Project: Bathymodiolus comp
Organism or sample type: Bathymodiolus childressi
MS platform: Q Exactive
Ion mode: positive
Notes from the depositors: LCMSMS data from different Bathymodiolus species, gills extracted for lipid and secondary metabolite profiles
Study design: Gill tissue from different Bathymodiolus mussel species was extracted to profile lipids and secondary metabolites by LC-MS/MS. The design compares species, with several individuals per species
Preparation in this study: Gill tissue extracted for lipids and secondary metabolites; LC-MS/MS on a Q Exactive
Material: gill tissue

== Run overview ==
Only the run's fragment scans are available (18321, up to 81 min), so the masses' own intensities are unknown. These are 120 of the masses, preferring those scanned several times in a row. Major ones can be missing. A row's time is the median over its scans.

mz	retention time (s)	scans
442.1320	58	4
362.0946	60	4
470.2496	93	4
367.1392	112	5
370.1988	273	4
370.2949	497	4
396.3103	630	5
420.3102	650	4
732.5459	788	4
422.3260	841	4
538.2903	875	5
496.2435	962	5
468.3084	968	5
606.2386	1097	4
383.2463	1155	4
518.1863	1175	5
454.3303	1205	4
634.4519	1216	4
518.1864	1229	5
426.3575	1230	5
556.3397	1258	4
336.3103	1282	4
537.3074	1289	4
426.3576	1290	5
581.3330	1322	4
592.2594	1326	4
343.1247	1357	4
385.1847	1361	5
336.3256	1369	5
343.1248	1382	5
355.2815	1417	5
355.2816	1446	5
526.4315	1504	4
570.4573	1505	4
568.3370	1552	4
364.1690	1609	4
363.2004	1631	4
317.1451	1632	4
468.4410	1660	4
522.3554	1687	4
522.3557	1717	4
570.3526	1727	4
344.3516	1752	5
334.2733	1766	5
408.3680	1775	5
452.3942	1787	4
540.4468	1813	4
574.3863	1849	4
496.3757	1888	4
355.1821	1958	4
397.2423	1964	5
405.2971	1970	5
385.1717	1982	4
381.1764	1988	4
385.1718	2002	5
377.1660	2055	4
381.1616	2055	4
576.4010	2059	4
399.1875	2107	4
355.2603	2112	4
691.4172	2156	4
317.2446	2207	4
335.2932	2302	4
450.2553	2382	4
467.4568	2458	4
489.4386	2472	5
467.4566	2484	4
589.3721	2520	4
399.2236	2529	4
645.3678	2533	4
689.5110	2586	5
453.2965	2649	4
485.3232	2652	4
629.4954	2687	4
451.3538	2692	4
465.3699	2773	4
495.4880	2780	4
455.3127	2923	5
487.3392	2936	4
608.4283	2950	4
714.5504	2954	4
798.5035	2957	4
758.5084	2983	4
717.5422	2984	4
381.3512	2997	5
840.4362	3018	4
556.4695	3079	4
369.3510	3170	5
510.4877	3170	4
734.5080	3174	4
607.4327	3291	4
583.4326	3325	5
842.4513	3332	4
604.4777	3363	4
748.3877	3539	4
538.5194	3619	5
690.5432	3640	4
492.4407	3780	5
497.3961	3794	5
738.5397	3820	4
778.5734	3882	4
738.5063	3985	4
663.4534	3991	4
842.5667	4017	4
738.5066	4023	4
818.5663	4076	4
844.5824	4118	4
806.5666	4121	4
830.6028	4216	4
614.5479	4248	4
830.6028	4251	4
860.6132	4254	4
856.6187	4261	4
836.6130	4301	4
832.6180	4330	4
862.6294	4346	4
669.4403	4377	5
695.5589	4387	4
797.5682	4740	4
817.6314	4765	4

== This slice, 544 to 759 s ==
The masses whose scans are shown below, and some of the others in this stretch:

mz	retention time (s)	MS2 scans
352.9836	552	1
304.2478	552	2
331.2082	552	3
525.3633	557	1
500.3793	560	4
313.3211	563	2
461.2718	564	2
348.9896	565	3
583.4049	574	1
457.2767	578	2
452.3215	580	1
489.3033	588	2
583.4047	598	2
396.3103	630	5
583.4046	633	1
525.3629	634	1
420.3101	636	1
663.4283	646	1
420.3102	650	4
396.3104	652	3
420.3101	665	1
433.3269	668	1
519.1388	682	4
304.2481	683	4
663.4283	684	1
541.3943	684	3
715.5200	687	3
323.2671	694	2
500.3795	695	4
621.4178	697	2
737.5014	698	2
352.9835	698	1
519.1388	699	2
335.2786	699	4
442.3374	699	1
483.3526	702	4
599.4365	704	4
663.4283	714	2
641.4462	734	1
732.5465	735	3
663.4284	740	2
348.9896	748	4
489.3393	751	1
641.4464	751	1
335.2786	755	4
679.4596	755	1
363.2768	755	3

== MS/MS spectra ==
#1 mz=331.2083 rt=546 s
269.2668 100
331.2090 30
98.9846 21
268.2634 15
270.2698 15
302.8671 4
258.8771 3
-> The ion is C15H32NaO6+. Another ion of the same compound would help confirm this. Some main peaks are unassigned, so the spectrum may be mixed.

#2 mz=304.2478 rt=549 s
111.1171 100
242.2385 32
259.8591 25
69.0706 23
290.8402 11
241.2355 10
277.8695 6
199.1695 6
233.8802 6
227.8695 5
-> [M+NH4]+ of C16H30O4; best candidate, uncertain: 2,2,4-Trimethyl-1,3-pentadienol diisobutyrate, CC(C)C(=O)OCC(C)(C)C(OC(=O)C(C)C)C(C)C. Estimated probability 0.69.
Peak formulas, by exact mass: m/z 199.1695 C12H23O2+; m/z 111.1171 C8H15+; m/z 69.0706 C5H9+
Ranked candidates for C16H30O4 [M+NH4]+: 2,2,4-Trimethyl-1,3-pentadienol diisobutyrate, CC(C)C(=O)OCC(C)(C)C(OC(=O)C(C)C)C(C)C 0.69; (3-butanoyloxy-2,2,4-trimethylpentyl) butanoate, CCCC(=O)OCC(C)(C)C(OC(=O)CCC)C(C)C 0.05; none of these 0.26

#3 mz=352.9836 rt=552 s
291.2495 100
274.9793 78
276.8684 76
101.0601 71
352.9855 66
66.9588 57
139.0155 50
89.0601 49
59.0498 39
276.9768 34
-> Small ions: 101.0601 C5H9O2+, 89.0601 C4H9O2+, 59.0498 C3H7O+. Possible markers: 89.0601 (polyethylene glycol unit). No formula scored well. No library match.

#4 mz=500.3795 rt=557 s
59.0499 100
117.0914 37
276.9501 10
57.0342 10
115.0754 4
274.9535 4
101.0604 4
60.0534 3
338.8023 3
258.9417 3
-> Likely PPG (8), CC(O)COC(C)COC(C)COC(C)COC(C)COC(C)COC(C)COC(C)CO (C24H50O9, [M+NH4]+). Estimated probability 0.71. Likely class: Organooxygen compounds.
Peak formulas, by exact mass: m/z 117.0914 C6H13O2+; m/z 115.0754 C6H11O2+; m/z 59.0499 C3H7O+; m/z 57.0342 C3H5O+
Ranked candidates for C24H50O9 [M+NH4]+: PPG (8), CC(O)COC(C)COC(C)COC(C)COC(C)COC(C)COC(C)COC(C)CO 0.71; CC(O)COC(C)COC(C)COC(C)COCC(C)OCC(C)OCC(C)OCC(C)O 0.06; none of these 0.23

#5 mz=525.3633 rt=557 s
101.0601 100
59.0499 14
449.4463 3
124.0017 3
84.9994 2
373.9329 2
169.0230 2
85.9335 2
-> Best ion formula, uncertain: C26H53O10+. Estimated probability 0.82.
Peak formulas, by exact mass: m/z 101.0601 C5H9O2+; m/z 59.0499 C3H7O+
Ranked candidates for C26H52O10 [M+H]+: CC(=O)OCCCOCCCOCCCOCCCOCCCOCCCOCCCOCCCO 0.20; CCCCCCCOCCOCCOCCOCCOCCOCCOCCOCCC(=O)OCC 0.05; none of these 0.75

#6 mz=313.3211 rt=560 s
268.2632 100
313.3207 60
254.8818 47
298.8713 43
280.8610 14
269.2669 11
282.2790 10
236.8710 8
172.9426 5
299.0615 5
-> Best ion formula, uncertain: C19H41N2O+.

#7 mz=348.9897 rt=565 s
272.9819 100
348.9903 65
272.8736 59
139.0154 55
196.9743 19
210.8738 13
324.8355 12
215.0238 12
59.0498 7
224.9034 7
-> Likely Tris(1-chloro-2-propyl)phosphate, CC(CCl)OP(=O)(OC(C)CCl)OC(C)CCl or a close isomer (C9H18Cl3O4P, [M+Na]+).

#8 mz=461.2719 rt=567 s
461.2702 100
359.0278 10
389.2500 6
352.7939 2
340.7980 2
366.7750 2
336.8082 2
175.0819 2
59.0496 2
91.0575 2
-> Reads as siloxane background ion. Estimated probability 0.95.

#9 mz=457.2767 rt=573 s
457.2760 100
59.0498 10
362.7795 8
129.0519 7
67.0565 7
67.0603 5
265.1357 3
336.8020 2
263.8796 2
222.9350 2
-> The ion is C22H42NaO8+. Another ion of the same compound would help confirm this.

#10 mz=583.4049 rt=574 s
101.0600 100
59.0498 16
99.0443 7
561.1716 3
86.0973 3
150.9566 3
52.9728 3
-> Formula candidates: C29H59O11+, score 0.81. Top candidate: [M+H]+ of C29H58O11. If C29H59O11+: fragment formulas: 101.0600 C5H9O2+, 99.0443 C5H7O2+, 59.0498 C3H7O+. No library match.

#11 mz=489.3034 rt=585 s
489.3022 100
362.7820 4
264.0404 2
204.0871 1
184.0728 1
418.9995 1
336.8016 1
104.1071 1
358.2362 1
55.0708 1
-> Small ions: 104.1071 C5H14NO+. Possible markers: 104.1071 (choline). No formula scored well. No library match.

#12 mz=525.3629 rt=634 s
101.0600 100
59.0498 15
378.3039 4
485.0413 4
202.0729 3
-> Best ion formula, uncertain: C26H53O10+. Estimated probability 0.89.
Peak formulas, by exact mass: m/z 101.0600 C5H9O2+; m/z 59.0498 C3H7O+
Ranked candidates for C26H52O10 [M+H]+: CC(=O)OCCCOCCCOCCCOCCCOCCCOCCCOCCCOCCCO 0.28; CCCCCCCOCCOCCOCCOCCOCCOCCOCCOCCC(=O)OCC 0.04; none of these 0.68

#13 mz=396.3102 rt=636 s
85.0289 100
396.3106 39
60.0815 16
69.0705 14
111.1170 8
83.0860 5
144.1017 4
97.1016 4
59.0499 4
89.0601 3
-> The ion is C23H42NO4+. Estimated probability 1.00. Likely class: Fatty Acyls.
Peak formulas, by exact mass: m/z 396.3106 precursor; m/z 144.1017 C7H14NO2+; m/z 111.1170 C8H15+; m/z 85.0289 C4H5O2+; m/z 83.0860 C6H11+; m/z 69.0705 C5H9+; m/z 60.0815 C3H10N+

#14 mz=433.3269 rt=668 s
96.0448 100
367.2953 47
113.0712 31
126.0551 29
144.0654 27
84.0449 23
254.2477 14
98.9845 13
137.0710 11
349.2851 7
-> Best ion formula, uncertain: C22H45N2O6+. Estimated probability 0.51.
Peak formulas, by exact mass: m/z 367.2953 C21H39N2O3+; m/z 349.2851 C21H37N2O2+; m/z 254.2477 C16H32NO+; m/z 144.0654 C6H10NO3+; m/z 137.0710 C7H9N2O+; m/z 126.0551 C6H8NO2+; m/z 113.0712 C5H9N2O+; m/z 96.0448 C5H6NO+; m/z 84.0449 C4H6NO+

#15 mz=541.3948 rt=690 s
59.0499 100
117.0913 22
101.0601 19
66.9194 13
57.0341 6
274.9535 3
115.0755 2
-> Likely PPG (9), CC(O)COC(C)COC(C)COC(C)COC(C)COC(C)COC(C)COC(C)COC(C)CO (C27H56O10, [M+H]+). Estimated probability 0.71. Likely class: Organooxygen compounds.
Peak formulas, by exact mass: m/z 117.0913 C6H13O2+; m/z 101.0601 C5H9O2+; m/z 59.0499 C3H7O+; m/z 57.0341 C3H5O+
Ranked candidates for C27H56O10 [M+H]+: PPG (9), CC(O)COC(C)COC(C)COC(C)COC(C)COC(C)COC(C)COC(C)COC(C)CO 0.71; none of these 0.29

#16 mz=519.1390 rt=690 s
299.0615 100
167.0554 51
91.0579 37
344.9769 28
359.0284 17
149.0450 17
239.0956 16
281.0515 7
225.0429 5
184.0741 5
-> Reads as siloxane background ion. Estimated probability 0.95.

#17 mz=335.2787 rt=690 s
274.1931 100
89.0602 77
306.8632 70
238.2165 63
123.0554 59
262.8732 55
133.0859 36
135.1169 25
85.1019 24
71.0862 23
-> Best ion formula, uncertain: C18H39O5+. Some main peaks are unassigned, so the spectrum may be mixed.

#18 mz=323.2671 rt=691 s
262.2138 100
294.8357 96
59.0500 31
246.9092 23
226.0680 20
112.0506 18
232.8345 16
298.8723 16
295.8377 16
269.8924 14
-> Best ion formula, uncertain: C17H36N2NaO2+. Some main peaks are unassigned, so the spectrum may be mixed.

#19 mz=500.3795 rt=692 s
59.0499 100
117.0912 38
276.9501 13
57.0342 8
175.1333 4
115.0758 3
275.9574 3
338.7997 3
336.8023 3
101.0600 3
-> Likely PPG (8), CC(O)COC(C)COC(C)COC(C)COC(C)COC(C)COC(C)COC(C)CO (C24H50O9, [M+NH4]+). Estimated probability 0.70. Likely class: Organooxygen compounds.
Peak formulas, by exact mass: m/z 117.0912 C6H13O2+; m/z 59.0499 C3H7O+; m/z 57.0342 C3H5O+
Ranked candidates for C24H50O9 [M+NH4]+: PPG (8), CC(O)COC(C)COC(C)COC(C)COC(C)COC(C)COC(C)COC(C)CO 0.70; CC(O)COC(C)COC(C)COC(C)COCC(C)OCC(C)OCC(C)OCC(C)O 0.06; none of these 0.24

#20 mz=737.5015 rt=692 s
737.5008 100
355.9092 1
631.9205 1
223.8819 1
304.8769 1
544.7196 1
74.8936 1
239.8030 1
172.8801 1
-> The ion is C36H74NaO13+. Another ion of the same compound would help confirm this.

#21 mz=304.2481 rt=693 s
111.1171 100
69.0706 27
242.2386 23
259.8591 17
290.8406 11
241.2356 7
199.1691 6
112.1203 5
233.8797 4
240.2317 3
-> [M+NH4]+ of C16H30O4; best candidate, uncertain: 2,2,4-Trimethyl-1,3-pentadienol diisobutyrate, CC(C)C(=O)OCC(C)(C)C(OC(=O)C(C)C)C(C)C. Estimated probability 0.69.
Peak formulas, by exact mass: m/z 199.1691 C12H23O2+; m/z 111.1171 C8H15+; m/z 69.0706 C5H9+
Ranked candidates for C16H30O4 [M+NH4]+: 2,2,4-Trimethyl-1,3-pentadienol diisobutyrate, CC(C)C(=O)OCC(C)(C)C(OC(=O)C(C)C)C(C)C 0.69; (3-butanoyloxy-2,2,4-trimethylpentyl) butanoate, CCCC(=O)OCC(C)(C)C(OC(=O)CCC)C(C)C 0.05; none of these 0.26

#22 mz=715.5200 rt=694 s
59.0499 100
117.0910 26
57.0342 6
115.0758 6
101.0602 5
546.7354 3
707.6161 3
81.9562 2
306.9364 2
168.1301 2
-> Likely PPG (12), CC(O)COC(C)COC(C)COC(C)COC(C)COC(C)COC(C)COC(C)COC(C)COC(C)COC(C)COC(C)CO (C36H74O13, [M+H]+). Estimated probability 0.89. Likely class: Organooxygen compounds.
Peak formulas, by exact mass: m/z 117.0910 C6H13O2+; m/z 115.0758 C6H11O2+; m/z 101.0602 C5H9O2+; m/z 59.0499 C3H7O+; m/z 57.0342 C3H5O+
Ranked candidates for C36H74O13 [M+H]+: PPG (12), CC(O)COC(C)COC(C)COC(C)COC(C)COC(C)COC(C)COC(C)COC(C)COC(C)COC(C)COC(C)CO 0.89; none of these 0.11

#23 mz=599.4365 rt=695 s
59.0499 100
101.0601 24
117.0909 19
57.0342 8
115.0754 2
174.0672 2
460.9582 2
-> [M+H]+ of C30H62O11; a weak lead is CC(O)COC(C)COC(C)COC(C)COC(C)COCC(C)OCC(C)OCC(C)OCC(C)OCC(C)O or something close to it. Estimated probability 0.52. Likely class: Organooxygen compounds.
Peak formulas, by exact mass: m/z 117.0909 C6H13O2+; m/z 101.0601 C5H9O2+; m/z 59.0499 C3H7O+; m/z 57.0342 C3H5O+

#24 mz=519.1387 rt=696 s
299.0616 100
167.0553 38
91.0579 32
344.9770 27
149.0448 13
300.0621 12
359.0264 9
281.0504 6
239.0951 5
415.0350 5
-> Reads as siloxane background ion. Estimated probability 0.95.

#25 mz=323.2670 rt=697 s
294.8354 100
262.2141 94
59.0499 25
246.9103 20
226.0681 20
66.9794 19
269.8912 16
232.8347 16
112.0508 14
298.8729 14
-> Best ion formula, uncertain: C17H36N2NaO2+. Some main peaks are unassigned, so the spectrum may be mixed.

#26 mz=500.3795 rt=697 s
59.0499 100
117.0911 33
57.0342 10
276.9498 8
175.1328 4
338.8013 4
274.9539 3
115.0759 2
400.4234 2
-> Likely PPG (8), CC(O)COC(C)COC(C)COC(C)COC(C)COC(C)COC(C)COC(C)CO (C24H50O9, [M+NH4]+). Estimated probability 0.71. Likely class: Organooxygen compounds.
Peak formulas, by exact mass: m/z 175.1328 C9H19O3+; m/z 117.0911 C6H13O2+; m/z 59.0499 C3H7O+; m/z 57.0342 C3H5O+
Ranked candidates for C24H50O9 [M+NH4]+: PPG (8), CC(O)COC(C)COC(C)COC(C)COC(C)COC(C)COC(C)COC(C)CO 0.71; CC(O)COC(C)COC(C)COC(C)COCC(C)OCC(C)OCC(C)OCC(C)O 0.06; none of these 0.23

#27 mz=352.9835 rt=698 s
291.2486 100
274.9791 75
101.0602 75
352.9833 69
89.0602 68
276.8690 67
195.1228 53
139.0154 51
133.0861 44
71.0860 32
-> Small ions: 133.0861 C6H13O3+, 101.0602 C5H9O2+, 89.0602 C4H9O2+, 71.0860 C5H11+. Possible markers: 133.0861 (polyethylene glycol unit), 89.0602 (polyethylene glycol unit). No formula scored well. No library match.

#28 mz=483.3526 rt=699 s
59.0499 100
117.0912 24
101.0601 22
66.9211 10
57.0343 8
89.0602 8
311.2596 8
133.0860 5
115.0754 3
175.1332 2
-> [M+H]+ of C24H50O9; best candidate, uncertain: PPG (8), CC(O)COC(C)COC(C)COC(C)COC(C)COC(C)COC(C)COC(C)CO. Estimated probability 0.57. Likely class: Organooxygen compounds.
Peak formulas, by exact mass: m/z 133.0860 C6H13O3+; m/z 117.0912 C6H13O2+; m/z 101.0601 C5H9O2+; m/z 89.0602 C4H9O2+; m/z 59.0499 C3H7O+; m/z 57.0343 C3H5O+
Ranked candidates for C24H50O9 [M+H]+: PPG (8), CC(O)COC(C)COC(C)COC(C)COC(C)COC(C)COC(C)COC(C)CO 0.57; none of these 0.43

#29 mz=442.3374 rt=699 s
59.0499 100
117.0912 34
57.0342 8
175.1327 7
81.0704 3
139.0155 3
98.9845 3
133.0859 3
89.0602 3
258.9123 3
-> Likely PPG (7), CC(O)COC(C)COC(C)COC(C)COC(C)COC(C)COC(C)CO (C21H44O8, [M+NH4]+). Estimated probability 0.84. Likely class: Organooxygen compounds.
Peak formulas, by exact mass: m/z 175.1327 C9H19O3+; m/z 117.0912 C6H13O2+; m/z 59.0499 C3H7O+; m/z 57.0342 C3H5O+
Ranked candidates for C21H44O8 [M+NH4]+: PPG (7), CC(O)COC(C)COC(C)COC(C)COC(C)COC(C)COC(C)CO 0.84; CC(O)COCC(C)OCC(C)OCC(C)OCC(C)OCC(C)OCC(C)O 0.03; none of these 0.13

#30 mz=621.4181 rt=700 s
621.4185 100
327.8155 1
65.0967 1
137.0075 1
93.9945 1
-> The ion is C30H62NaO11+. Another ion of the same compound would help confirm this.

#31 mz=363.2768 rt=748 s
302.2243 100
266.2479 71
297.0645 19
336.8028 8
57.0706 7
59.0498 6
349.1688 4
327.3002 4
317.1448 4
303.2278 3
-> Small ions: 59.0498 C3H7O+, 57.0706 C4H9+. No formula scored well. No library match.

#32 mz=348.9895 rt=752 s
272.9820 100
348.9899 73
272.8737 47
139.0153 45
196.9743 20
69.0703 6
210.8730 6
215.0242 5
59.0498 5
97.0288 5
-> Likely Tris(1-chloro-2-propyl)phosphate, CC(CCl)OP(=O)(OC(C)CCl)OC(C)CCl or a close isomer (C9H18Cl3O4P, [M+Na]+). Estimated probability 0.80. Likely class: Organic phosphoric acids and derivatives.
Peak formulas, by exact mass: m/z 348.9899 precursor; m/z 272.9820 C6H13Cl2NaO4P+ loss of C3H5Cl; m/z 69.0703 C5H9+; m/z 59.0498 C3H7O+
Ranked candidates for C9H18Cl3O4P [M+Na]+: Tris(1-chloro-2-propyl)phosphate, CC(CCl)OP(=O)(OC(C)CCl)OC(C)CCl 0.47; Tris(3-chloropropyl) phosphate, O=P(OCCCCl)(OCCCCl)OCCCCl 0.09; Tris(2-chloropropyl) phosphate, CC(Cl)COP(=O)(OCC(C)Cl)OCC(C)Cl 0.06; bis(1-chloropropan-2-yl) 2-chloropropyl phosphate, CC(Cl)COP(=O)(OC(C)CCl)OC(C)CCl 0.05; none of these 0.33

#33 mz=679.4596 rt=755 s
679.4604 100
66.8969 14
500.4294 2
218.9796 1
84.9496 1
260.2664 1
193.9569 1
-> The ion is C33H68NaO12+. Another ion of the same compound would help confirm this.

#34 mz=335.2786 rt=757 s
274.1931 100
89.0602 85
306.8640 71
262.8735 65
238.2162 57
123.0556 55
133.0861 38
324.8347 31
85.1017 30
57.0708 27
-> Best ion formula, uncertain: C18H39O5+.

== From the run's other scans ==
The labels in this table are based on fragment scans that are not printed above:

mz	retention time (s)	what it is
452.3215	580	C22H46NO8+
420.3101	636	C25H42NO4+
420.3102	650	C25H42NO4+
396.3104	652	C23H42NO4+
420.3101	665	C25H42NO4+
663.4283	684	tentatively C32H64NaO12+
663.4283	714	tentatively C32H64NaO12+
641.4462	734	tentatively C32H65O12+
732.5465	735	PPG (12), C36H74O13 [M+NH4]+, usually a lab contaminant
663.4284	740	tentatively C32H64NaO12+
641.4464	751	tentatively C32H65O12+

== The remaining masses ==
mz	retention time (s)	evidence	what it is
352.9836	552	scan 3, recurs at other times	not assigned (perhaps background, or a peak's tail)
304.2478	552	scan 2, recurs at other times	tentatively 2,2,4-Trimethyl-1,3-pentadienol diisobutyrate, C16H30O4 [M+NH4]+, usually a lab contaminant (perhaps background, or a peak's tail)
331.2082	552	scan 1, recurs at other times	probably C15H32NaO6+ (the spectrum may be mixed) (perhaps background, or a peak's tail)
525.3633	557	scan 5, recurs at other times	tentatively C26H53O10+ (perhaps background, or a peak's tail)
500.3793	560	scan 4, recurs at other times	likely PPG (8), C24H50O9 [M+NH4]+, usually a lab contaminant (perhaps background, or a peak's tail)
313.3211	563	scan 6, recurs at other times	tentatively C19H41N2O+ (perhaps background, or a peak's tail)
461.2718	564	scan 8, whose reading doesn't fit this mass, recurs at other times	not assigned (perhaps background, or a peak's tail)
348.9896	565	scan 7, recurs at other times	likely Tris(1-chloro-2-propyl)phosphate or an isomer, C9H18Cl3O4P [M+Na]+, usually a lab contaminant (perhaps background, or a peak's tail)
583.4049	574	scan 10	not assigned
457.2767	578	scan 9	probably C22H42NaO8+
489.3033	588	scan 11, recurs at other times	not assigned (perhaps background, or a peak's tail)
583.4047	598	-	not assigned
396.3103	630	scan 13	C23H42NO4+
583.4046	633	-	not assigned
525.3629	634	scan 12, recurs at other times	tentatively C26H53O10+ (perhaps background, or a peak's tail)
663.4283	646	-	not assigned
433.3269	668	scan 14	tentatively C22H45N2O6+
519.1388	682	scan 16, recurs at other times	probably a siloxane background ion (perhaps background, or a peak's tail)
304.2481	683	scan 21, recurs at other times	tentatively 2,2,4-Trimethyl-1,3-pentadienol diisobutyrate, C16H30O4 [M+NH4]+, usually a lab contaminant (perhaps background, or a peak's tail)
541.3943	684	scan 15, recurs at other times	likely PPG (9), C27H56O10 [M+H]+, usually a lab contaminant (perhaps background, or a peak's tail)
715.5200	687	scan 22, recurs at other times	likely PPG (12), C36H74O13 [M+H]+, usually a lab contaminant (perhaps background, or a peak's tail)
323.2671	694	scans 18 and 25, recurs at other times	tentatively C17H36N2NaO2+ (the spectrum may be mixed) (perhaps background, or a peak's tail)
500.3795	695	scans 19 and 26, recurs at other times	likely PPG (8), C24H50O9 [M+NH4]+, usually a lab contaminant (perhaps background, or a peak's tail)
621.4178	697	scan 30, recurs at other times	probably C30H62NaO11+ (perhaps background, or a peak's tail)
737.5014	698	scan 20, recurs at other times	probably C36H74NaO13+ (perhaps background, or a peak's tail)
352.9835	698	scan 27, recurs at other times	not assigned (perhaps background, or a peak's tail)
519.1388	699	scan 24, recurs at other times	probably a siloxane background ion (perhaps background, or a peak's tail)
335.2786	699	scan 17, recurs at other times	tentatively C18H39O5+ (the spectrum may be mixed) (perhaps background, or a peak's tail)
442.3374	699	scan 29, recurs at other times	likely PPG (7), C21H44O8 [M+NH4]+, usually a lab contaminant (perhaps background, or a peak's tail)
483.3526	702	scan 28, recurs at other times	tentatively PPG (8), C24H50O9 [M+H]+, usually a lab contaminant (perhaps background, or a peak's tail)
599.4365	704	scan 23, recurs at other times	tentatively CC(O)COC(C)COC(C)COC(C)COC(C)COCC(C)OCC(C)OCC(C)OCC(C)OCC(C)O or an isomer, C30H62O11 [M+H]+, usually a lab contaminant (perhaps background, or a peak's tail)
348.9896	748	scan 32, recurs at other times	likely Tris(1-chloro-2-propyl)phosphate or an isomer, C9H18Cl3O4P [M+Na]+, usually a lab contaminant (perhaps background, or a peak's tail)
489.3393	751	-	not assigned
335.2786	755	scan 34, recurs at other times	tentatively C18H39O5+ (perhaps background, or a peak's tail)
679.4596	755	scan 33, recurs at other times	probably C33H68NaO12+ (perhaps background, or a peak's tail)
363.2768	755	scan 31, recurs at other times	not assigned (perhaps background, or a peak's tail)